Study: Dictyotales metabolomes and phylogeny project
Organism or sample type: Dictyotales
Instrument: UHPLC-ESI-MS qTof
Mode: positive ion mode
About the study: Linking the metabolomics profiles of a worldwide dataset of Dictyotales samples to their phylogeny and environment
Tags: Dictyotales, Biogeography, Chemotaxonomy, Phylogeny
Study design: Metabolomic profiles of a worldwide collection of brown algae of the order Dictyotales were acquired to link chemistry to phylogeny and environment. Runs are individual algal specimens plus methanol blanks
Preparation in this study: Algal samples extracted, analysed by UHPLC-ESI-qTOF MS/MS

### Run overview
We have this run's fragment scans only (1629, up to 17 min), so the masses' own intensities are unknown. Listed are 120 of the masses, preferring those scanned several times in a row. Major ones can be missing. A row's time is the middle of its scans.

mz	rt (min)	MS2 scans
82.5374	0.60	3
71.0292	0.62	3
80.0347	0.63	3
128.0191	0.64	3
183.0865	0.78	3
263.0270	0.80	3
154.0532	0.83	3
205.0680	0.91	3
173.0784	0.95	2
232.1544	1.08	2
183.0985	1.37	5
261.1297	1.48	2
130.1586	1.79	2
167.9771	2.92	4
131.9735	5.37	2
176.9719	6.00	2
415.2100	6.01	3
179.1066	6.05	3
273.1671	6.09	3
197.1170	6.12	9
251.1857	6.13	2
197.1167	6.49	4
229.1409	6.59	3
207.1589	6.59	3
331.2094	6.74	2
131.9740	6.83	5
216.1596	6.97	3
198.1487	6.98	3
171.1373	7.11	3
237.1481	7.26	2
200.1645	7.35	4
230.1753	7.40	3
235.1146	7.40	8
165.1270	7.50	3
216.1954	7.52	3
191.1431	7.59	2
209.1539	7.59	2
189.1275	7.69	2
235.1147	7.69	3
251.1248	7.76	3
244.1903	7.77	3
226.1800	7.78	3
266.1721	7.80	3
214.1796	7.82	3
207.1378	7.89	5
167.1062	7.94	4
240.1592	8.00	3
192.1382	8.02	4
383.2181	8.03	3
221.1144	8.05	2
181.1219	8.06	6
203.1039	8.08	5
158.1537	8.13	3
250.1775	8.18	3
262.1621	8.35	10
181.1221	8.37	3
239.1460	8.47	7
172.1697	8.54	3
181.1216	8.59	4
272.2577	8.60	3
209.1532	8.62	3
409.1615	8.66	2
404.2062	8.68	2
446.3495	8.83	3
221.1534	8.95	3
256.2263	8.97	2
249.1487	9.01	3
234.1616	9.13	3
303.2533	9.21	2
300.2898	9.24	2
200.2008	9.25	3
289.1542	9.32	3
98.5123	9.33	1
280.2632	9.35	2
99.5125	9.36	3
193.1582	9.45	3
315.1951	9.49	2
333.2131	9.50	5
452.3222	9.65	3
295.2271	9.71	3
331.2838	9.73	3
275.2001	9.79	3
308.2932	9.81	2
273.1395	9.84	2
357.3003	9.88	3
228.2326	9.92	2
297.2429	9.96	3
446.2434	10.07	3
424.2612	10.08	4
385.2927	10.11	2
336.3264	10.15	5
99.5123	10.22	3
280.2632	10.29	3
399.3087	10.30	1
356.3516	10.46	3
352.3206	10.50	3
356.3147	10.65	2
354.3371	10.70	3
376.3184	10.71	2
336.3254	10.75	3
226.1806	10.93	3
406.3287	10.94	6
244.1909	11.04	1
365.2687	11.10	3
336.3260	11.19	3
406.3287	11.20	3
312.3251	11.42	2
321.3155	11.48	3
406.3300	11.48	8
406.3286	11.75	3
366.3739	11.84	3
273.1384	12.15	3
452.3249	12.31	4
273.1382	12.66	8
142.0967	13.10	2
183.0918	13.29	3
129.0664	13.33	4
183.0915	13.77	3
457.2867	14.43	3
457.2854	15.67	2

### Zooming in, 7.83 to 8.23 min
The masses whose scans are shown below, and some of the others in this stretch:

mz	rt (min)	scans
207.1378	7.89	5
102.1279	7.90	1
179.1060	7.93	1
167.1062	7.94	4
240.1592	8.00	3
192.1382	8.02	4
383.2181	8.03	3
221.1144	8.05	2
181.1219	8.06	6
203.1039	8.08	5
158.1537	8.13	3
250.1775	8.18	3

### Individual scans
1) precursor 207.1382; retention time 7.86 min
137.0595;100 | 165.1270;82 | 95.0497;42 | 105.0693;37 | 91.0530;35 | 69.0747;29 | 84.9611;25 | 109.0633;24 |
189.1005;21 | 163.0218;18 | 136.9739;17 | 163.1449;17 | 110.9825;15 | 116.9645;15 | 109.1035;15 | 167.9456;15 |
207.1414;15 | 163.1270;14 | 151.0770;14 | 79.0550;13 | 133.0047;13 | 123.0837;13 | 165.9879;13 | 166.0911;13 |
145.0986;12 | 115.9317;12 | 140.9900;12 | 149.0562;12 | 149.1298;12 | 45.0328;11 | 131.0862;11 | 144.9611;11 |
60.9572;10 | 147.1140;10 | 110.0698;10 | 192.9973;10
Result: Ion formula C13H19O2+; adduct and structure open.

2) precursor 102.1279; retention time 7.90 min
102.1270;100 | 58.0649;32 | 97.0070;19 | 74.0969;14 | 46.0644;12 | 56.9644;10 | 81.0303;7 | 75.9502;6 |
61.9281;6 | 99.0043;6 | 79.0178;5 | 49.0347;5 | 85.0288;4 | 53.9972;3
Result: Tentatively Triethylamine, CCN(CC)CC (C6H15N, [M+H]+).

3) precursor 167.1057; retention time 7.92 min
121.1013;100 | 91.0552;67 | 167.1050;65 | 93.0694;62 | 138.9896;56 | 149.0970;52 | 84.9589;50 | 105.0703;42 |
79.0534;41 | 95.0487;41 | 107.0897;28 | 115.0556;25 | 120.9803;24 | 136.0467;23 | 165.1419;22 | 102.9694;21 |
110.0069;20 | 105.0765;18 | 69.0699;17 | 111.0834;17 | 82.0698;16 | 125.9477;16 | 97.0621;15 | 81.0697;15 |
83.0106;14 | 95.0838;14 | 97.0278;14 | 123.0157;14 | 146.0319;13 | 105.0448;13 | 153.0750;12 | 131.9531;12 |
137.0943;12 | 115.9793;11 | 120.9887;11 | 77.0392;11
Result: Neutral losses: CH2O to 137.0943, CH2O2 to 121.1013. By mass alone: 149.0970 C10H13O+, 121.1013 C9H13+, 105.0703 C8H9+, 93.0694 C7H9+, 81.0697 C6H9+, 79.0534 C6H7+, 77.0392 C6H5+, 69.0699 C5H9+.

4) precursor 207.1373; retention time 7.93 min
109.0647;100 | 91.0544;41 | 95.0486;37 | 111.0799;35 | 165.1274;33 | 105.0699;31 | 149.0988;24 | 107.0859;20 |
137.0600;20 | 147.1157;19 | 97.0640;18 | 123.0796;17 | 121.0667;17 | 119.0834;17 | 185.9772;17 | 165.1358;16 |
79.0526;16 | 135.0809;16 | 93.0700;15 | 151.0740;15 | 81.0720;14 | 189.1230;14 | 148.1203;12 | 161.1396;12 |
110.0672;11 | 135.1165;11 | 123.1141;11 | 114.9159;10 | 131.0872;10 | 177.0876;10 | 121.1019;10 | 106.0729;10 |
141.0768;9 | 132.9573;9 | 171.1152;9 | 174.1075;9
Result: Ion formula C13H19O2+; adduct and structure open.
Peak assignments:
165.1274 C11H17O+ (loss of C2H2O)
137.0600 C8H9O2+ (loss of C5H10)
135.1165 C10H15+ (loss of C3H4O2)
135.0809 C9H11O+ (loss of C4H8O)
123.0796 C8H11O+ (loss of C5H8O)
121.1019 C9H13+ (loss of C4H6O2)
111.0799 C7H11O+ (loss of C6H8O)
109.0647 C7H9O+ (loss of C6H10O)
107.0859 C8H11+
105.0699 C8H9+
97.0640 C6H9O+
95.0486 C6H7O+
93.0700 C7H9+
91.0544 C7H7+
Ranked candidates for C13H18O2 [M+H]+:
CC1=CCC2(O1)C(C)=CC(=O)CC2(C)C: 0.22
C=CC1(O)CCCC2=CC(=O)CCC21C: 0.03
something else: 0.75

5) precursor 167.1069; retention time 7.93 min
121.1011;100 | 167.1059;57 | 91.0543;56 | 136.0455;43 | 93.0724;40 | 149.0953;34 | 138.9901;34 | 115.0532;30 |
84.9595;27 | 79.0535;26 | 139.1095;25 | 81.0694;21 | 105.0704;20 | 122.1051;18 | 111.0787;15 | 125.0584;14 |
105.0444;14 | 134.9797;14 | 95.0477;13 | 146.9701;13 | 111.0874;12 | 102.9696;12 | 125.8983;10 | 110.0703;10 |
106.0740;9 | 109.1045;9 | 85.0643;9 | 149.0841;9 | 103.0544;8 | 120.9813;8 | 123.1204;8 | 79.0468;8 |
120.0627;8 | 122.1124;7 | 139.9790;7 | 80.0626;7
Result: Ion formula C10H15O2+; adduct and structure open.

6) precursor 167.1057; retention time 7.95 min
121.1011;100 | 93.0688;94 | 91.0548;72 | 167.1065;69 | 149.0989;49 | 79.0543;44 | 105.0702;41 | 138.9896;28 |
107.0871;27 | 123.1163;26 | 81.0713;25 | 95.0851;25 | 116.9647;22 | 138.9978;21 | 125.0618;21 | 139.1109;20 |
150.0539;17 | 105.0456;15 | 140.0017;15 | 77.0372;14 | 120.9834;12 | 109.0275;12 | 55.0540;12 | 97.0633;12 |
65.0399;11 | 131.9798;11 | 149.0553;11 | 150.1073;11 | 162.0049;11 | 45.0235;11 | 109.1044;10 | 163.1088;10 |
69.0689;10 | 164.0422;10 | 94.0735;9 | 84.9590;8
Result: Ion formula C10H15O2+; adduct and structure open.

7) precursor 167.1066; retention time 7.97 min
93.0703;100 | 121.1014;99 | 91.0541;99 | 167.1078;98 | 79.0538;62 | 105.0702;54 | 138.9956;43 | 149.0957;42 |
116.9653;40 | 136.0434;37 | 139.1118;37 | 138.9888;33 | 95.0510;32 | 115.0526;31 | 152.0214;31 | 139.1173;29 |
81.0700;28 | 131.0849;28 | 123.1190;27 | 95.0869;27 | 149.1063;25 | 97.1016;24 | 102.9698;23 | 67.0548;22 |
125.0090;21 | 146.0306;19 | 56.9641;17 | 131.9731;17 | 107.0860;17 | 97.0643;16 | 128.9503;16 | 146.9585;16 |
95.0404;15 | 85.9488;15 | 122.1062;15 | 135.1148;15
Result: Ion formula C10H15O2+; adduct and structure open.

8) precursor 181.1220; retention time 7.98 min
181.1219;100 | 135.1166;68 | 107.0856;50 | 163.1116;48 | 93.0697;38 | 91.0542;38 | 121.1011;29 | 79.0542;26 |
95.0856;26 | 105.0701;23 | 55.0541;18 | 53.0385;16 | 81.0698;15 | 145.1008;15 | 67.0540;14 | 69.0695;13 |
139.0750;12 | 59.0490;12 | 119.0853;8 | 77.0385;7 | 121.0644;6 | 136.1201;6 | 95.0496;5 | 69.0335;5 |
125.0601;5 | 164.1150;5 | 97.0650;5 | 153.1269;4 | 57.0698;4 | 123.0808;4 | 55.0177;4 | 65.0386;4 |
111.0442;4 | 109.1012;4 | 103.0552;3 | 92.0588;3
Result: Level 2: Dihydroactinidiolide | C11H16O2 | [M+H]+ | CC1(C)CCCC2(C)OC(=O)C=C12. Compound class: Organoheterocyclic compounds > Benzofurans.
Peak assignments:
181.1219 C11H17O2+ precursor
163.1116 C11H15O+ (loss of H2O)
153.1269 C10H17O+ (loss of CO)
145.1008 C11H13+ (loss of 2 H2O)
139.0750 C8H11O2+ (loss of C3H6)
135.1166 C10H15+ (loss of CH2O2)
125.0601 C7H9O2+ (loss of C4H8)
123.0808 C8H11O+ (loss of C3H6O)
121.1011 C9H13+ (loss of C2H4O2)
121.0644 C8H9O+ (loss of C3H8O)
119.0853 C9H11+ (loss of C2H6O2)
111.0442 C6H7O2+ (loss of C5H10)
109.1012 C8H13+ (loss of C3H4O2)
107.0856 C8H11+ (loss of C3H6O2)
105.0701 C8H9+ (loss of C3H8O2)
97.0650 C6H9O+ (loss of C5H8O)
95.0856 C7H11+ (loss of C4H6O2)
95.0496 C6H7O+ (loss of C5H10O)
93.0697 C7H9+ (loss of C4H8O2)
91.0542 C7H7+ (loss of C4H10O2)
81.0698 C6H9+
79.0542 C6H7+
77.0385 C6H5+
69.0695 C5H9+
69.0335 C4H5O+
67.0540 C5H7+
59.0490 C3H7O+
57.0698 C4H9+
55.0541 C4H7+
55.0177 C3H3O+
53.0385 C4H5+

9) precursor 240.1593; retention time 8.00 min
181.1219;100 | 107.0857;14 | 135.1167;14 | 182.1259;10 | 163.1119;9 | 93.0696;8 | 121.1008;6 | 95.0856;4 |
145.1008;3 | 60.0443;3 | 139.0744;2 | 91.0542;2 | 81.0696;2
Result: Ion formula C13H22NO3+; adduct and structure open.
Peak assignments:
181.1219 C11H17O2+ (loss of C2H5NO)
163.1119 C11H15O+ (loss of C2H7NO2)
135.1167 C10H15+
121.1008 C9H13+
107.0857 C8H11+
95.0856 C7H11+
93.0696 C7H9+

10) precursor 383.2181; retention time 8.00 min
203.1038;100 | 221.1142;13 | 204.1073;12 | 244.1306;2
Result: Comes out with scan 8, and the two masses fit one molecule, C11H16O2, as [M+H]+ there and [2M+Na]+ here. That would make the ion C22H32NaO4+.
Peak assignments:
221.1142 C11H18NaO3+
203.1038 C11H16NaO2+

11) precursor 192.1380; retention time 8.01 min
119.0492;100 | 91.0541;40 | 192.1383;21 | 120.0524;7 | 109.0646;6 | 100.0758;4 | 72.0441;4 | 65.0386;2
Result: [M+H]+ of DEET (C12H17NO); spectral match. CCN(CC)C(=O)c1cccc(C)c1. (Benzenoids > Benzene and substituted derivatives).
Peak assignments:
192.1383 C12H18NO+ precursor
119.0492 C8H7O+ from *C(=O)c1cccc(C)c1
109.0646 C7H9O+ (loss of C5H9N)
100.0758 C5H10NO+ from *C(=O)N(CC)CC
91.0541 C7H7+ from *c1cccc(C)c1
72.0441 C3H6NO+

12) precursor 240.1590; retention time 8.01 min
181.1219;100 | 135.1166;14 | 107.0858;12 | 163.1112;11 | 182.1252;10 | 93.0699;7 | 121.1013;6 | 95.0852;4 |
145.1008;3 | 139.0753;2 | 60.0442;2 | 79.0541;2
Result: Ion formula C13H22NO3+; adduct and structure open.
Peak assignments:
181.1219 C11H17O2+ (loss of C2H5NO)
163.1112 C11H15O+ (loss of C2H7NO2)
135.1166 C10H15+
121.1013 C9H13+
107.0858 C8H11+
95.0852 C7H11+
93.0699 C7H9+

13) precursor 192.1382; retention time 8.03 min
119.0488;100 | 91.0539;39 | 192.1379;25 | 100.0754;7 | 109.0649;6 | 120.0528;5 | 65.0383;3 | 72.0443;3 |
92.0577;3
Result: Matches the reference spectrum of DEET. Formula C12H17NO, ion [M+H]+, structure CCN(CC)C(=O)c1cccc(C)c1. Class: Benzene and substituted derivatives.
Peak assignments:
192.1379 C12H18NO+ precursor
119.0488 C8H7O+ from *C(=O)c1cccc(C)c1
109.0649 C7H9O+ (loss of C5H9N)
100.0754 C5H10NO+ from *C(=O)N(CC)CC
91.0539 C7H7+ from *c1cccc(C)c1
72.0443 C3H6NO+

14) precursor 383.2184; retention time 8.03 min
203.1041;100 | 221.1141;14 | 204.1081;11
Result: Elutes with scan 8, and the two masses fit one molecule, C11H16O2, as [M+H]+ there and [2M+Na]+ here. The ion is then C22H32NaO4+.
Peak assignments:
221.1141 C11H18NaO3+
203.1041 C11H16NaO2+

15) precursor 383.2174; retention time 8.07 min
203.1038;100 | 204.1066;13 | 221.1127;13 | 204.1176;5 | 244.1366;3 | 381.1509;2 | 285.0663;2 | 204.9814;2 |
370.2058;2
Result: Elutes with scan 8, and together they fit one molecule, C11H16O2, as [M+H]+ there and [2M+Na]+ here. [2M+Na]+ of C11H16O2, probably Dihydroactinidiolide, CC1(C)CCCC2(C)OC(=O)C=C12. Another ion of the same compound would help confirm this.
Peak assignments:
203.1038 C11H16NaO2+

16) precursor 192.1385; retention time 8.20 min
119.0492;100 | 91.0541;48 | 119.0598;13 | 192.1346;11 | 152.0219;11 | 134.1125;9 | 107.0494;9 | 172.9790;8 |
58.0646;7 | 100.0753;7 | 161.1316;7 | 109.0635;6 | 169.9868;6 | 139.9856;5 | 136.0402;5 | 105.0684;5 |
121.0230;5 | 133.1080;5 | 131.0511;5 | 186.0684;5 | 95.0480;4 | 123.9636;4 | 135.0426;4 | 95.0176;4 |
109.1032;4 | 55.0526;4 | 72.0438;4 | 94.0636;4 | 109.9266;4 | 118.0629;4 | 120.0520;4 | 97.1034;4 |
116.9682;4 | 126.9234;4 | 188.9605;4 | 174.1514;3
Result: Ion formula C12H18NO+; adduct and structure open. Class: Benzene and substituted derivatives.
Peak assignments:
119.0492 C8H7O+ (loss of C4H11N)
107.0494 C7H7O+ (loss of C5H11N)
100.0753 C5H10NO+ (loss of C7H8)
91.0541 C7H7+
72.0438 C3H6NO+
58.0646 C3H8N+

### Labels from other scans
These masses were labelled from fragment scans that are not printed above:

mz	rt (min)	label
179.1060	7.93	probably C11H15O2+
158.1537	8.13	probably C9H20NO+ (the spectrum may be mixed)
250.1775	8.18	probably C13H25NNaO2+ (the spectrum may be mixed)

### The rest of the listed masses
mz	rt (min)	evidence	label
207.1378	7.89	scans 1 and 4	probably C13H19O2+
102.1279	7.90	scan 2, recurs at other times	tentatively Triethylamine, C6H15N [M+H]+, usually a lab contaminant (perhaps background, or a peak's tail)
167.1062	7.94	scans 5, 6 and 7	probably C10H15O2+
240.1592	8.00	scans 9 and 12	C13H22NO3+
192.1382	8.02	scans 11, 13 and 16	putatively DEET, C12H17NO [M+H]+
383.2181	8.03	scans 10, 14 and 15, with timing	probably [2M+Na]+ of the molecule that gives 181.1219 (putatively Dihydroactinidiolide)
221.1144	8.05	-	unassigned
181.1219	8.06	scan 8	putatively Dihydroactinidiolide, C11H16O2 [M+H]+
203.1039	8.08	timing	probably [M+Na]+ of the molecule that gives 181.1219 (putatively Dihydroactinidiolide)

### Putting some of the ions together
- At 8.06 min, 3 masses probably come from one molecule, putatively Dihydroactinidiolide (C11H16O2): 181.1219 [M+H]+, 203.1039 [M+Na]+ and 383.2181 [2M+Na]+.